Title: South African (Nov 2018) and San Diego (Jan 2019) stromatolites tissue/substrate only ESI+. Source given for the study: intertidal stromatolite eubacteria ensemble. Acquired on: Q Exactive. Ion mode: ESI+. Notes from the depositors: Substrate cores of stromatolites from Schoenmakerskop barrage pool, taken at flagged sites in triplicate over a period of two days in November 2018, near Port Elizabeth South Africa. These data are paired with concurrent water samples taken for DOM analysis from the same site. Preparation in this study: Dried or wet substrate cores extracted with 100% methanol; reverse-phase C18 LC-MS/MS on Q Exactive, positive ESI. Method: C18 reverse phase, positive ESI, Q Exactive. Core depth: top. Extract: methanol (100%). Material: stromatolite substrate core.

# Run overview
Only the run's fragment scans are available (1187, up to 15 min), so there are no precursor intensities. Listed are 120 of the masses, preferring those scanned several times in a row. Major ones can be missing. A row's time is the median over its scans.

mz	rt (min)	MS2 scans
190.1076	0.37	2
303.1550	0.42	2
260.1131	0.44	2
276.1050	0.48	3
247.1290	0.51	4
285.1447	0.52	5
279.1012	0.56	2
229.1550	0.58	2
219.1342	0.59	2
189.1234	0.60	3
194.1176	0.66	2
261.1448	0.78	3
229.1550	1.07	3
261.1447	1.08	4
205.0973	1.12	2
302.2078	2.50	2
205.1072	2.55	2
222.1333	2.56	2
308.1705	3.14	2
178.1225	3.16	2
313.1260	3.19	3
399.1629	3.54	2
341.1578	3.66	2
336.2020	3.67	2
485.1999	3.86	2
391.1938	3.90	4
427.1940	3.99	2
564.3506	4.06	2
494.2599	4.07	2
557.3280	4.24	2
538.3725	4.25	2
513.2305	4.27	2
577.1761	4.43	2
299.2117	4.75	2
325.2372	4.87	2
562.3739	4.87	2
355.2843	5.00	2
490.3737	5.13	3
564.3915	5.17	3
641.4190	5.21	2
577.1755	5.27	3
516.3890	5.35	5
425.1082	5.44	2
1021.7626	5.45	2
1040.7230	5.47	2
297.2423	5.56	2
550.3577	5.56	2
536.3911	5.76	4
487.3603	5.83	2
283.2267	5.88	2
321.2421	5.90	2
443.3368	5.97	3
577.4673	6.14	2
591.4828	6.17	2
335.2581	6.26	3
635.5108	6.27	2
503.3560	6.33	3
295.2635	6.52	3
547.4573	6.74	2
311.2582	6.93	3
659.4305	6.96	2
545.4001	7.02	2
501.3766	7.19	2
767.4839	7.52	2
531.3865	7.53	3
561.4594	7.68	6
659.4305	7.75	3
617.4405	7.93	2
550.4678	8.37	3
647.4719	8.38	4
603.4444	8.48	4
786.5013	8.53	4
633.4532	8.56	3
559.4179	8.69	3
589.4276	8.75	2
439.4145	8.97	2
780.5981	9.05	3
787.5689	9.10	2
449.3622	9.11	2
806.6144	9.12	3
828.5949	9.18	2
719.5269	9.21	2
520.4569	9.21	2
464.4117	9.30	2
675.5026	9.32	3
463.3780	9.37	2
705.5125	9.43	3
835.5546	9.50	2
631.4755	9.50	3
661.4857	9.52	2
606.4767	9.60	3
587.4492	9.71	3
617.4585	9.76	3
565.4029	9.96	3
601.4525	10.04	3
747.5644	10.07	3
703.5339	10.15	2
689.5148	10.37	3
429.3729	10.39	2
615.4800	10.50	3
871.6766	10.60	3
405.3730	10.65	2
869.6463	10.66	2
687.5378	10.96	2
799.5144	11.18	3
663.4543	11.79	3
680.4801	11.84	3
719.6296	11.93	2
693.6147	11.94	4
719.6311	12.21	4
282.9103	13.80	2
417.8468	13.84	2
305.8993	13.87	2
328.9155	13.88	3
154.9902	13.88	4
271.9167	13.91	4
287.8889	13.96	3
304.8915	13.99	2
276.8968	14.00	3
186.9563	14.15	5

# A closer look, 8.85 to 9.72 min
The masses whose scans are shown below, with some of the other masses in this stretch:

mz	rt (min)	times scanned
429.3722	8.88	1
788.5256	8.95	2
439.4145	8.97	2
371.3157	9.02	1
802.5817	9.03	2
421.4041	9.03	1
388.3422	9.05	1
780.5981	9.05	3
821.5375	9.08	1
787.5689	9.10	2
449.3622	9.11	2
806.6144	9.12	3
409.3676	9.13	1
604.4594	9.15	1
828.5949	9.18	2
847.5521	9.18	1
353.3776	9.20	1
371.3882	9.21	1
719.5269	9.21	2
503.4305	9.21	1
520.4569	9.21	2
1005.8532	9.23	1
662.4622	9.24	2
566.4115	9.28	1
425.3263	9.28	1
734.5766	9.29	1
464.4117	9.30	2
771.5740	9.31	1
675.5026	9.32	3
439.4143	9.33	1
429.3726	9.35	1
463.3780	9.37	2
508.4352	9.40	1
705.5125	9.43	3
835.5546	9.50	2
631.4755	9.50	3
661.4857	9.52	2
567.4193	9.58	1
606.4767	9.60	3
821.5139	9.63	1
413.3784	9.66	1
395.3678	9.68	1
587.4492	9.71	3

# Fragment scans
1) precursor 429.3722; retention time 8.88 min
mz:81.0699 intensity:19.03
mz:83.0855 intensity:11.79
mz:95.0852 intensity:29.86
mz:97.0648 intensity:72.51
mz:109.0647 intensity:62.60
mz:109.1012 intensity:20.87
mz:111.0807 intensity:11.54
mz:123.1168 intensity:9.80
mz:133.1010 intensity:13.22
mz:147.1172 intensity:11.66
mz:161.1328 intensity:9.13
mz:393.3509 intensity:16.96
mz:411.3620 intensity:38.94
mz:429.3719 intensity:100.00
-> Ion formula C29H49O2+; adduct and structure open. Estimated probability 1.00. Likely class: Steroids and steroid derivatives.
Peak assignments: 81.0699 C6H9+; 83.0855 C6H11+; 95.0852 C7H11+; 97.0648 C6H9O+; 109.0647 C7H9O+; 109.1012 C8H13+; 111.0807 C7H11O+; 123.1168 C9H15+; 133.1010 C10H13+; 147.1172 C11H15+; 161.1328 C12H17+; 393.3509 C29H45+ (loss of 2 H2O); 411.3620 C29H47O+ (loss of H2O); 429.3719 precursor

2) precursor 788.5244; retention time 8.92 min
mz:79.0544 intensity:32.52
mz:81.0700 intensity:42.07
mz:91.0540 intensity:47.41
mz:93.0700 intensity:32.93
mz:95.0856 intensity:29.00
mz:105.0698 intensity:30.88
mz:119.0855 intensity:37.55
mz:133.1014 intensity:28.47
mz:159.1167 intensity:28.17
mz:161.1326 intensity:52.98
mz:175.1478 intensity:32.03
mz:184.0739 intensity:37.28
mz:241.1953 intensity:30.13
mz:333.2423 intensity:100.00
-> Best ion formula, uncertain: C45H75NO8P+. Estimated probability 0.85. Likely class: Glycerophospholipids. A better scan would help confirm this.
Peak assignments: 79.0544 C6H7+; 81.0700 C6H9+; 91.0540 C7H7+; 93.0700 C7H9+; 95.0856 C7H11+; 105.0698 C8H9+; 119.0855 C9H11+; 133.1014 C10H13+; 159.1167 C12H15+; 161.1326 C12H17+; 175.1478 C13H19+; 184.0739 C5H15NO4P+; 241.1953 C18H25+; 333.2423 C21H33O3+

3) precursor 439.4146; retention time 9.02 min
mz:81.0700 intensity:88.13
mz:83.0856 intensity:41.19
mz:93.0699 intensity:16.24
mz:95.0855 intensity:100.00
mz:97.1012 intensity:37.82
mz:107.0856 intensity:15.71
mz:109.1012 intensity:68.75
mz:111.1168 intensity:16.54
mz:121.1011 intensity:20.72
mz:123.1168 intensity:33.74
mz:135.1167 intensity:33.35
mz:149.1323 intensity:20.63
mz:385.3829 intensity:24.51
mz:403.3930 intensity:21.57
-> Ion formula C28H55O3+; adduct and structure open. Estimated probability 1.00.
Peak assignments: 81.0700 C6H9+; 83.0856 C6H11+; 93.0699 C7H9+; 95.0855 C7H11+; 97.1012 C7H13+; 107.0856 C8H11+; 109.1012 C8H13+; 111.1168 C8H15+; 121.1011 C9H13+; 123.1168 C9H15+; 135.1167 C10H15+; 149.1323 C11H17+; 385.3829 C28H49+ (loss of 3 H2O); 403.3930 C28H51O+ (loss of 2 H2O)

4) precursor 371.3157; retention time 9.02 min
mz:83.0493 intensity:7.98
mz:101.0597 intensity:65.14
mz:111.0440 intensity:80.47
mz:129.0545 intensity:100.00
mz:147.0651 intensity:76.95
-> C22H42O4, seen as [M+H]+. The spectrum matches Di(2-ethylhexyl) adipate, C(CCC)C(CC)COC(=O)CCCCC(=O)OCC(CC)CCCC (MSI level 2). Stereochemistry is not determined. Compound class: Fatty Acyls.
Peak assignments: 83.0493 C5H7O+; 101.0597 C5H9O2+; 111.0440 C6H7O2+; 129.0545 C6H9O3+; 147.0651 C6H11O4+

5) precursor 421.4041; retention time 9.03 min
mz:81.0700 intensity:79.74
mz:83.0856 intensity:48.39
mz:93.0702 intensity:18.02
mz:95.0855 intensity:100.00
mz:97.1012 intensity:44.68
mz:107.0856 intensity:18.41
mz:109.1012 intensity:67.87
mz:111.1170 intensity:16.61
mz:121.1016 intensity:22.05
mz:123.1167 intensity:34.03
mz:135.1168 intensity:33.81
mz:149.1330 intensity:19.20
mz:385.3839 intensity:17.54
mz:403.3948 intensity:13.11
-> Ion formula C28H53O2+; adduct and structure open. Estimated probability 0.99.
Peak assignments: 81.0700 C6H9+; 83.0856 C6H11+; 93.0702 C7H9+; 95.0855 C7H11+; 97.1012 C7H13+; 107.0856 C8H11+; 109.1012 C8H13+; 111.1170 C8H15+; 121.1016 C9H13+; 123.1167 C9H15+; 135.1168 C10H15+; 149.1330 C11H17+; 385.3839 C28H49+ (loss of 2 H2O); 403.3948 C28H51O+ (loss of H2O)

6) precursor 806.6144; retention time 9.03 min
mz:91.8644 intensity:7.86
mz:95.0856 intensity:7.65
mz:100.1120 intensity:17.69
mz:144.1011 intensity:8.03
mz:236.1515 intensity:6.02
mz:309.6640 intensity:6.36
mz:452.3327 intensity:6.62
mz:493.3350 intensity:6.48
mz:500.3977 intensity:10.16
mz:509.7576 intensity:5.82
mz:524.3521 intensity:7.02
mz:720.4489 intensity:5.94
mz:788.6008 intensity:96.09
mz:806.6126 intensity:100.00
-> By mass alone: 100.1120 C6H14N+, 95.0856 C7H11+.

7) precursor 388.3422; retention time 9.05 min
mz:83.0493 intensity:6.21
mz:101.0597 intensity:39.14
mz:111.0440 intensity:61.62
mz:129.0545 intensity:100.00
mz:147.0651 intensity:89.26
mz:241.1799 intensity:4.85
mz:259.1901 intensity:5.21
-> Appears at about the same time as scan 4, and the two masses fit one molecule, C22H42O4, as [M+H]+ there and [M+NH4]+ here. So this ion is probably C22H46NO4+.
Peak assignments: 83.0493 C5H7O+; 101.0597 C5H9O2+; 111.0440 C6H7O2+; 129.0545 C6H9O3+; 147.0651 C6H11O4+; 259.1901 C14H27O4+

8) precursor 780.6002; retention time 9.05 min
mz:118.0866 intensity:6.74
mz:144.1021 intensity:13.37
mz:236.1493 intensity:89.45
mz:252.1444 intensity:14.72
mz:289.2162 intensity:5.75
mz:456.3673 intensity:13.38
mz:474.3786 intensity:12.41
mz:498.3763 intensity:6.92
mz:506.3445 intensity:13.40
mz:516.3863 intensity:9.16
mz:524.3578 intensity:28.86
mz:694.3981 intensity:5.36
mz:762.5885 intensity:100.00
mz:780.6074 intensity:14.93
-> Mass differences fit H2O to 762.5885. By mass alone: 144.1021 C7H14NO2+, 118.0866 C5H12NO2+.

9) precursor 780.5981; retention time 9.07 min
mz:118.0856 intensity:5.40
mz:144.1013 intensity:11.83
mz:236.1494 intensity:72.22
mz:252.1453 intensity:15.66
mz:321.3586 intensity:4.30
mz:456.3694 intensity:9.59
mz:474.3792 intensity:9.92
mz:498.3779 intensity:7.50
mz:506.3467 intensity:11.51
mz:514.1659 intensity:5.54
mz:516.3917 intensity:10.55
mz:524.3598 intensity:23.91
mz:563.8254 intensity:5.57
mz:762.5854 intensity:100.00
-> Mass differences fit H2O to 762.5854. By mass alone: 118.0856 C5H12NO2+.

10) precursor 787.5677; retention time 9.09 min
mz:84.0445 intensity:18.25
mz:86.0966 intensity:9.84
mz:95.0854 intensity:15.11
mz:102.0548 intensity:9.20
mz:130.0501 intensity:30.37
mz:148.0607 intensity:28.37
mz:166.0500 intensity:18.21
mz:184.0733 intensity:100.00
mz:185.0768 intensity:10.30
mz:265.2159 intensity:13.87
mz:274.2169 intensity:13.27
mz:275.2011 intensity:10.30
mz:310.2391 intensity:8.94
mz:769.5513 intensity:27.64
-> By mass alone: 130.0501 C5H8NO3+, 102.0548 C4H8NO2+, 95.0854 C7H11+, 86.0966 C5H12N+, 84.0445 C4H6NO+.

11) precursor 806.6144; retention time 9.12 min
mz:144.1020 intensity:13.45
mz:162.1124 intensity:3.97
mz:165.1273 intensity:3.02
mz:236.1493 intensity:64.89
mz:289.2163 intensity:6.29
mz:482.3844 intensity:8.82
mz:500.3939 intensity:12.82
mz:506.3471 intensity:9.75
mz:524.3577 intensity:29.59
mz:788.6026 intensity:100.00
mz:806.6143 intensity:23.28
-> Mass differences fit H2O to 788.6026. By mass alone: 144.1020 C7H14NO2+.

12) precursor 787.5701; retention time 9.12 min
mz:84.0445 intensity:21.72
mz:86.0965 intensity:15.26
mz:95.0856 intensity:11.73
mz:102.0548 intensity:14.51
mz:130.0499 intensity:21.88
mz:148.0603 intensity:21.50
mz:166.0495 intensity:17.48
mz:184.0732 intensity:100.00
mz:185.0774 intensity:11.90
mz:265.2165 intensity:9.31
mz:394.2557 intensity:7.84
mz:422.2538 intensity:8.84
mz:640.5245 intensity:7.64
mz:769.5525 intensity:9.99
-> By mass alone: 130.0499 C5H8NO3+, 102.0548 C4H8NO2+, 95.0856 C7H11+, 86.0965 C5H12N+, 84.0445 C4H6NO+.

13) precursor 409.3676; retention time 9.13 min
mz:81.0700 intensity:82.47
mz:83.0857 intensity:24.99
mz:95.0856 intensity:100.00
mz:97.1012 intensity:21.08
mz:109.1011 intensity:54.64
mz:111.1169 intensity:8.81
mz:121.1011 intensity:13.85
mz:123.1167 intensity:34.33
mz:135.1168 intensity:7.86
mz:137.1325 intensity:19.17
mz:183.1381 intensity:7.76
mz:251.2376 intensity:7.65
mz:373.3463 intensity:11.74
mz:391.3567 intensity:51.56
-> Level 3: related to FA 22:1, with +C4H6O (+70.0419 Da). Formula C26H48O3, [M+H]+. The formula is firmer than the structure.
Peak assignments: 81.0700 C6H9+; 83.0857 C6H11+; 95.0856 C7H11+; 97.1012 C7H13+; 109.1011 C8H13+; 111.1169 C8H15+; 121.1011 C9H13+; 123.1167 C9H15+; 135.1168 C10H15+; 137.1325 C10H17+; 183.1381 C11H19O2+; 373.3463 C26H45O+ (loss of 2 H2O); 391.3567 C26H47O2+ (loss of H2O)

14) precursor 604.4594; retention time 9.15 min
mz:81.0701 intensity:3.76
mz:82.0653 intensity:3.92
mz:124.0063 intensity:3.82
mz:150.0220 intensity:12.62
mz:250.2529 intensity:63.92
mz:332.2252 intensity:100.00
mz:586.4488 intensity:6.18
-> Ion C33H66NO6S+, likely [M+H]+ of C33H65NO6S; structure open. Estimated probability 0.89. Likely class: Fatty Acyls.
Chance of each structure for C33H65NO6S [M+H]+: 0.19 CC(C)CCCCCCCCCC=CC(O)C(CS(=O)(=O)O)NC(=O)C(O)CCCCCCCCCCCC(C)C (in silico); 0.07 CCCCCCCCCCCCC=CC(O)C(CS(=O)(=O)O)NC(=O)C(O)CCCCCCCCCCCCCC; 0.74 other
Peak assignments: 150.0220 C4H8NO3S+; 250.2529 C17H32N+; 332.2252 C17H34NO3S+; 586.4488 C33H64NO5S+ (loss of H2O)

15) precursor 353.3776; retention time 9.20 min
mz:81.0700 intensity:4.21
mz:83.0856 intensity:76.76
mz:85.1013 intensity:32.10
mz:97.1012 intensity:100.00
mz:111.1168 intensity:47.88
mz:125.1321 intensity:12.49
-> Ion formula C24H49O+; adduct and structure open. Estimated probability 0.97. Likely class: Fatty Acyls.
Peak assignments: 81.0700 C6H9+; 83.0856 C6H11+; 85.1013 C6H13+; 97.1012 C7H13+; 111.1168 C8H15+; 125.1321 C9H17+

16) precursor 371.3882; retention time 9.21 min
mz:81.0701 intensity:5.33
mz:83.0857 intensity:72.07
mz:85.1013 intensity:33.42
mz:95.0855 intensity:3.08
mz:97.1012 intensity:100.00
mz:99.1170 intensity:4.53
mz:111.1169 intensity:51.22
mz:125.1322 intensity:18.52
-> Ion C24H51O2+, likely [M+H]+ of C24H50O2; structure open. Estimated probability 0.93. Likely class: Fatty Acyls.
Chance of each structure for C24H50O2 [M+H]+: 0.12 tetracosane-1,14-diol, CCCCCCCCCCC(O)CCCCCCCCCCCCCO; 0.09 tetracosane-1,15-diol, CCCCCCCCCC(O)CCCCCCCCCCCCCCO; 0.08 tetracosane-1,12-diol, CCCCCCCCCCCCC(O)CCCCCCCCCCCO; 0.05 1,24-Tetracosanediol, OCCCCCCCCCCCCCCCCCCCCCCCCO; 0.04 CCCCCCCCCCCC(O)CCCCCCCCCCCCO (in silico); 0.62 other
Peak assignments: 81.0701 C6H9+; 83.0857 C6H11+; 85.1013 C6H13+; 97.1012 C7H13+; 99.1170 C7H15+; 111.1169 C8H15+; 125.1322 C9H17+

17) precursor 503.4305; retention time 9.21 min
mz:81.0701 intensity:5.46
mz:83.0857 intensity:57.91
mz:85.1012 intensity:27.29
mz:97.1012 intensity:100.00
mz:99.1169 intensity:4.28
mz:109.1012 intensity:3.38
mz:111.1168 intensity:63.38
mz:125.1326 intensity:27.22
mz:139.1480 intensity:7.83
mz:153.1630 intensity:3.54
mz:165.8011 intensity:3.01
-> Ion formula C29H59O6+; adduct and structure open. Another ion of the same compound would help confirm this. Estimated probability 0.93.
Peak assignments: 81.0701 C6H9+; 83.0857 C6H11+; 85.1012 C6H13+; 97.1012 C7H13+; 99.1169 C7H15+; 111.1168 C8H15+; 125.1326 C9H17+; 139.1480 C10H19+

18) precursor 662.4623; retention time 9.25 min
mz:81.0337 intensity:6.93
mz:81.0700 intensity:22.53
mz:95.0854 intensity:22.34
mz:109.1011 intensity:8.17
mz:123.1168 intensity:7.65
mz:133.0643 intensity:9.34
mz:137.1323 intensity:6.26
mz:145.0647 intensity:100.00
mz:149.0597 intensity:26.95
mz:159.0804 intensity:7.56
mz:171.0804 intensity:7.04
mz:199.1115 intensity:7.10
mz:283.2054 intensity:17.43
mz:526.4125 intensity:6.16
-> Ion C38H64NO8+, likely [M+NH4]+ of C38H60O8; structure open. Estimated probability 0.76.
Peak assignments: 81.0337 C5H5O+; 81.0700 C6H9+; 95.0854 C7H11+; 109.1011 C8H13+; 123.1168 C9H15+; 133.0643 C9H9O+; 137.1323 C10H17+; 145.0647 C10H9O+; 149.0597 C9H9O2+; 159.0804 C11H11O+; 171.0804 C12H11O+; 199.1115 C14H15O+; 283.2054 C20H27O+; 526.4125 C30H56NO6+

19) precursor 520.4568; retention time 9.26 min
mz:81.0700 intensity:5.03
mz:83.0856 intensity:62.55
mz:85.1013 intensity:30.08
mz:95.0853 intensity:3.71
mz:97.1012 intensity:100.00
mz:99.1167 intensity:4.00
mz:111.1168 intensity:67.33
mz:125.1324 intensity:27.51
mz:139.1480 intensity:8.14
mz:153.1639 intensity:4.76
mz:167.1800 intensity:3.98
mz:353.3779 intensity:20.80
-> Ion C29H62NO6+, likely [M+NH4]+ of C29H58O6; structure open. Estimated probability 0.94.
Peak assignments: 81.0700 C6H9+; 83.0856 C6H11+; 85.1013 C6H13+; 97.1012 C7H13+; 99.1167 C7H15+; 111.1168 C8H15+; 125.1324 C9H17+; 139.1480 C10H19+; 153.1639 C11H21+; 353.3779 C24H49O+

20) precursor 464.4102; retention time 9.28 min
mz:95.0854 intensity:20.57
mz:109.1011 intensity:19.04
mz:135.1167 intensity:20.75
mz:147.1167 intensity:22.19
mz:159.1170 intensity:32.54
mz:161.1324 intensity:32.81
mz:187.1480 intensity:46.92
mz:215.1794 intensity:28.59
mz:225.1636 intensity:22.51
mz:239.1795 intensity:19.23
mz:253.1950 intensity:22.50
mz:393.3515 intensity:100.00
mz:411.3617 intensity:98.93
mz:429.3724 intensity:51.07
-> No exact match. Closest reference: cholestan-6-oxo-3,5-diol (LMST01010126), CC(C)CCCC(C)C1CCC2C3CC(=O)C4(O)CC(O)CCC4(C)C3CCC12C ([M+NH4]+ 436.3785), shifted by +28.0313 (+C2H4). Formula C29H50O3, [M+NH4]+. The formula is firmer than the structure.
Peak assignments: 95.0854 C7H11+; 109.1011 C8H13+; 135.1167 C10H15+; 147.1167 C11H15+; 159.1170 C12H15+; 161.1324 C12H17+; 187.1480 C14H19+; 225.1636 C17H21+; 239.1795 C18H23+; 253.1950 C19H25+; 393.3515 C29H45+; 411.3617 C29H47O+ (loss of 2 H2O + NH3); 429.3724 C29H49O2+ (loss of H2O + NH3)

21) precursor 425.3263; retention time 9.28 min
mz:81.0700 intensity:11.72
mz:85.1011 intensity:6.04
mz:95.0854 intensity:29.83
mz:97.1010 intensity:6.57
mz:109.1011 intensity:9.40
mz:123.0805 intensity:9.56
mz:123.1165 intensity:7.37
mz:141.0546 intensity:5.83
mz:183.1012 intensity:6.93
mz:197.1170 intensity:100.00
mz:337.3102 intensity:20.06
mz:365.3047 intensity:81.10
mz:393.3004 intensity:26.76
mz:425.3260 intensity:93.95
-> Ion C25H45O5+, likely [M+H]+ of C25H44O5; structure open. Estimated probability 0.84.
Peak assignments: 81.0700 C6H9+; 85.1011 C6H13+; 95.0854 C7H11+; 97.1010 C7H13+; 109.1011 C8H13+; 123.0805 C8H11O+; 123.1165 C9H15+; 141.0546 C7H9O3+; 183.1012 C10H15O3+; 197.1170 C11H17O3+; 337.3102 C22H41O2+ (loss of C3H4O3); 365.3047 C23H41O3+ (loss of C2H4O2); 393.3004 C24H41O4+ (loss of CH4O); 425.3260 precursor

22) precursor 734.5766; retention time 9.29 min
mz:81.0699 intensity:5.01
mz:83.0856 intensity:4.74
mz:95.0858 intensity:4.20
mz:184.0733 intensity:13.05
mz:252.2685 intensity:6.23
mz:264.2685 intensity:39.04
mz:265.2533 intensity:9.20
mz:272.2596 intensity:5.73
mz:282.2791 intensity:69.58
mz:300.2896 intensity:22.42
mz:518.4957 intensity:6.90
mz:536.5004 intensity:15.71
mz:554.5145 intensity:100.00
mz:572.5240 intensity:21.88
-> Ion C40H80NO10+, likely [M+H]+ of C40H79NO10; structure open. Estimated probability 0.99. Likely class: Sphingolipids.
Peak assignments: 81.0699 C6H9+; 83.0856 C6H11+; 95.0858 C7H11+; 252.2685 C17H34N+; 264.2685 C18H34N+; 265.2533 C18H33O+; 282.2791 C18H36NO+; 300.2896 C18H38NO2+; 554.5145 C34H68NO4+; 572.5240 C34H70NO5+

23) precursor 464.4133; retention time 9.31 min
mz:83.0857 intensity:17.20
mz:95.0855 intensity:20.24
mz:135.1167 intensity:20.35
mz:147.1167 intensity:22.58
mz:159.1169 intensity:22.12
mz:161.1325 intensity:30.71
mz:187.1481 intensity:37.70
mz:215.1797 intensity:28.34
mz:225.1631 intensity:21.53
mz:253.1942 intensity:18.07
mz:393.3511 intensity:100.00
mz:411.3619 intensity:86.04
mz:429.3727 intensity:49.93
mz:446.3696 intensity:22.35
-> By mass alone: 161.1325 C12H17+, 159.1169 C12H15+, 147.1167 C11H15+, 135.1167 C10H15+, 95.0855 C7H11+, 83.0857 C6H11+.

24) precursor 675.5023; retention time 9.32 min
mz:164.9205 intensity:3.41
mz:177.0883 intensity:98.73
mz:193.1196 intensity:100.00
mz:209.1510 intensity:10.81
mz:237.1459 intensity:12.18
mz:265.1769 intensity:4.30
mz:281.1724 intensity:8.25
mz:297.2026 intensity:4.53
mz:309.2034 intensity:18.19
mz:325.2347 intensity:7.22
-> Unassigned.

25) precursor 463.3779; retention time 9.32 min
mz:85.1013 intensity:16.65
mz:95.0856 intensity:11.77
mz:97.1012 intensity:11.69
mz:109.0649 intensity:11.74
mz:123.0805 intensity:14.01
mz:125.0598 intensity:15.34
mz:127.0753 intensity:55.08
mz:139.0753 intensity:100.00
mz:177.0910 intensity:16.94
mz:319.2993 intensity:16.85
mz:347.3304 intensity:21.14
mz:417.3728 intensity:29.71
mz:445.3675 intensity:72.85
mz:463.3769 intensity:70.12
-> Ion formula C29H51O4+; adduct and structure open. Estimated probability 0.99.
Peak assignments: 85.1013 C6H13+; 95.0856 C7H11+; 97.1012 C7H13+; 109.0649 C7H9O+; 123.0805 C8H11O+; 125.0598 C7H9O2+; 127.0753 C7H11O2+; 139.0753 C8H11O2+; 177.0910 C11H13O2+; 319.2993 C22H39O+; 347.3304 C24H43O+; 417.3728 C28H49O2+ (loss of CH2O2); 445.3675 C29H49O3+ (loss of H2O); 463.3769 precursor

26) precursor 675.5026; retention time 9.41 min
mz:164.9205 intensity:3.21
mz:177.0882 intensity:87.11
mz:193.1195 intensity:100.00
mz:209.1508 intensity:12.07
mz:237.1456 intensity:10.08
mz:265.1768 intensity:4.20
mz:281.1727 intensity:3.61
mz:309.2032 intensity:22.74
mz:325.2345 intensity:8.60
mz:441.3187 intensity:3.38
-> Formula candidates: C35H72NaO10+, score 0.14.

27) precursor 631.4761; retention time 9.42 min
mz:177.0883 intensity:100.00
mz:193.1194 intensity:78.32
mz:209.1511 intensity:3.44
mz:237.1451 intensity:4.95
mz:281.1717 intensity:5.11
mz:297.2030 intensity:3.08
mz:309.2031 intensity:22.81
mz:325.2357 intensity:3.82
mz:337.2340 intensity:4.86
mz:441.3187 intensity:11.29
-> Formula candidates: C33H68NaO9+, score 0.24.

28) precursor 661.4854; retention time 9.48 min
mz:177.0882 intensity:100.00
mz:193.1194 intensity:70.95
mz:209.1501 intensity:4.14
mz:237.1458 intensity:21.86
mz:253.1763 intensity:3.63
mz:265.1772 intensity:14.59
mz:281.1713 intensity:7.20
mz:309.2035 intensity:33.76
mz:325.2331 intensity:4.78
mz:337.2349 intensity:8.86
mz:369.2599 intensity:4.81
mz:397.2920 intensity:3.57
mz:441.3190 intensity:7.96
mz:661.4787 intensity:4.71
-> Unknown.

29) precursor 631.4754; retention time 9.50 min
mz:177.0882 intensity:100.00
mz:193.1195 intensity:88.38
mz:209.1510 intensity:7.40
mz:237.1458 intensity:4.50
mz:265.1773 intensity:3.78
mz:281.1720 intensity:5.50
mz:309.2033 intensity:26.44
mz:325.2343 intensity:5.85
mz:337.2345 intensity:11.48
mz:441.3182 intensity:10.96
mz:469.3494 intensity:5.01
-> Formula candidates: C33H68NaO9+, score 0.24.

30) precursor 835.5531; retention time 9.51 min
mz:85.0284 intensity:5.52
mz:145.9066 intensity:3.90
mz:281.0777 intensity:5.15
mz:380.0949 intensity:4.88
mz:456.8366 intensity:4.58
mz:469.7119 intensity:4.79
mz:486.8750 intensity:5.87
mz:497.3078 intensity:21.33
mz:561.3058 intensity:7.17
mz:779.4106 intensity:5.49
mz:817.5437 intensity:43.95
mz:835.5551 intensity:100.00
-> Mass differences fit H2O to 817.5437. By mass alone: 85.0284 C4H5O2+.

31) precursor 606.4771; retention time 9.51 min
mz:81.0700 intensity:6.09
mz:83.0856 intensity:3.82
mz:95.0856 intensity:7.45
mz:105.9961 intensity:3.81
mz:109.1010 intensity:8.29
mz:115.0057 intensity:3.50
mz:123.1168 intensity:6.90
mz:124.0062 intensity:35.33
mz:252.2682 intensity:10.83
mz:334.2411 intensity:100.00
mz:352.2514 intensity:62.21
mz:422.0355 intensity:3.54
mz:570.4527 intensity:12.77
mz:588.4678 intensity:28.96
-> Ion C33H68NO6S+, likely [M+H]+ of C33H67NO6S; structure open. Estimated probability 0.85. Likely class: Fatty Acyls.
Chance of each structure for C33H67NO6S [M+H]+: 0.07 CC(C)CCCCCCCCCCCC(O)C(=O)NC(CS(=O)(=O)O)C(O)CCCCCCCCCCCC(C)C (in silico); 0.04 CCCCCCCCCCCCCCC(O)C(=O)NC(CS(=O)(=O)O)C(O)CCCCCCCCCCCCCC; 0.89 other
Peak assignments: 81.0700 C6H9+; 95.0856 C7H11+; 109.1010 C8H13+; 123.1168 C9H15+; 124.0062 C2H6NO3S+; 252.2682 C17H34N+; 334.2411 C17H36NO3S+; 352.2514 C17H38NO4S+; 570.4527 C33H64NO4S+ (loss of 2 H2O); 588.4678 C33H66NO5S+ (loss of H2O)

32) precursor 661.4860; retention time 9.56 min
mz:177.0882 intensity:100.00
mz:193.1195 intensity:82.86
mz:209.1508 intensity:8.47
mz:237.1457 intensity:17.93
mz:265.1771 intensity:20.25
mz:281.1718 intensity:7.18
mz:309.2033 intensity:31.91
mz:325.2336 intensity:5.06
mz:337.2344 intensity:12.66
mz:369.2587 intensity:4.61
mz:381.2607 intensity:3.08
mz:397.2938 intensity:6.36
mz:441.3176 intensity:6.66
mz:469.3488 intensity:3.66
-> No annotation.

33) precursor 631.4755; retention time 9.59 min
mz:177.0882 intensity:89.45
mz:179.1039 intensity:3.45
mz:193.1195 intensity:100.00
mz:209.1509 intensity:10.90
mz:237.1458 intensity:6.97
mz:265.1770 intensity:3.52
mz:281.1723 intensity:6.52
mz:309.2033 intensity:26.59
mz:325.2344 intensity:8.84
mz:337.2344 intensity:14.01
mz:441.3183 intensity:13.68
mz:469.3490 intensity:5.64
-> Unassigned.

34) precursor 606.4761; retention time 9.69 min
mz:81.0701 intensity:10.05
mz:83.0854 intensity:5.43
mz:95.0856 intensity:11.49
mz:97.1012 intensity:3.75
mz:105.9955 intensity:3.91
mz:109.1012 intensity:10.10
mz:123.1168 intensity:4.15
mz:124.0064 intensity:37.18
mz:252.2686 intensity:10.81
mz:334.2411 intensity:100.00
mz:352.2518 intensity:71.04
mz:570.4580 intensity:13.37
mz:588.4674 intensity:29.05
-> Ion C33H68NO6S+, likely [M+H]+ of C33H67NO6S; structure open. Estimated probability 0.85. Likely class: Fatty Acyls.
Chance of each structure for C33H67NO6S [M+H]+: 0.07 CC(C)CCCCCCCCCCCC(O)C(=O)NC(CS(=O)(=O)O)C(O)CCCCCCCCCCCC(C)C (in silico); 0.04 CCCCCCCCCCCCCCC(O)C(=O)NC(CS(=O)(=O)O)C(O)CCCCCCCCCCCCCC; 0.89 other
Peak assignments: 81.0701 C6H9+; 83.0854 C6H11+; 95.0856 C7H11+; 109.1012 C8H13+; 123.1168 C9H15+; 124.0064 C2H6NO3S+; 252.2686 C17H34N+; 334.2411 C17H36NO3S+; 352.2518 C17H38NO4S+; 588.4674 C33H66NO5S+ (loss of H2O)

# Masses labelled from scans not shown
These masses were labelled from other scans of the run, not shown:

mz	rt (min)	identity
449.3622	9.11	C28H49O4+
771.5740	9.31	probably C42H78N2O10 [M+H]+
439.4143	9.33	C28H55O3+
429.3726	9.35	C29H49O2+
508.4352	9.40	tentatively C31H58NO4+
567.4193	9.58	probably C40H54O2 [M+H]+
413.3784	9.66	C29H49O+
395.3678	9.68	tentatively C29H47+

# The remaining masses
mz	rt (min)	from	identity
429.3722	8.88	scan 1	C29H49O2+
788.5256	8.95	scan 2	tentatively C45H75NO8P+
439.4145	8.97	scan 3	C28H55O3+
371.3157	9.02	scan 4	putatively Di(2-ethylhexyl) adipate, C22H42O4 [M+H]+, usually a lab contaminant
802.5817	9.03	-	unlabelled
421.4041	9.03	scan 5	C28H53O2+
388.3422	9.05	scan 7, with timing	probably [M+NH4]+ of the molecule that gives 371.3157 (putatively Di(2-ethylhexyl) adipate), usually a lab contaminant
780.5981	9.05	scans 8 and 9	unlabelled
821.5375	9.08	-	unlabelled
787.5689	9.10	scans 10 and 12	unlabelled
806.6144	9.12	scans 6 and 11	unlabelled
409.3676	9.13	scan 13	probably C26H48O3 [M+H]+
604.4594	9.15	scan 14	probably C33H65NO6S [M+H]+
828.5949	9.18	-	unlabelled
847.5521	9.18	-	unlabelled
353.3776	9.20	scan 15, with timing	probably [M+H-H2O]+ of the molecule that gives 371.3882 (C24H50O2)
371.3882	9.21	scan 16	probably C24H50O2 [M+H]+
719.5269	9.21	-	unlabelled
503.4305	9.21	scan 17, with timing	probably [M+H]+ of the molecule that gives 520.4569 (C29H58O6)
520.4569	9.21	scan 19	probably C29H58O6 [M+NH4]+
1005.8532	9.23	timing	probably [2M+H]+ of the molecule that gives 520.4569 (C29H58O6)
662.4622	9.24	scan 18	probably C38H60O8 [M+NH4]+
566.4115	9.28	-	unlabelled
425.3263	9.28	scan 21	probably C25H44O5 [M+H]+
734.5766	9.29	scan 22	probably C40H79NO10 [M+H]+
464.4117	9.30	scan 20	probably C29H50O3 [M+NH4]+
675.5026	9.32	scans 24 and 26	unlabelled
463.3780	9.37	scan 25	C29H51O4+
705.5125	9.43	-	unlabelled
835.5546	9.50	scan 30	unlabelled
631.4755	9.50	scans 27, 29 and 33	unlabelled
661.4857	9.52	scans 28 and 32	unlabelled
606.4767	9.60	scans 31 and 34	probably C33H67NO6S [M+H]+
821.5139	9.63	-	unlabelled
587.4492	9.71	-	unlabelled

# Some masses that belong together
- At 9.02 min, 2 masses probably come from one molecule, putatively Di(2-ethylhexyl) adipate (C22H42O4), usually a lab contaminant: 371.3157 [M+H]+ and 388.3422 [M+NH4]+.
- At 9.21 min, 2 masses probably come from one molecule, C24H50O2: 371.3882 [M+H]+ and 353.3776 [M+H-H2O]+.
- At 9.21 min, 3 masses probably come from one molecule, C29H58O6: 520.4569 [M+NH4]+, 503.4305 [M+H]+ and 1005.8532 [2M+H]+.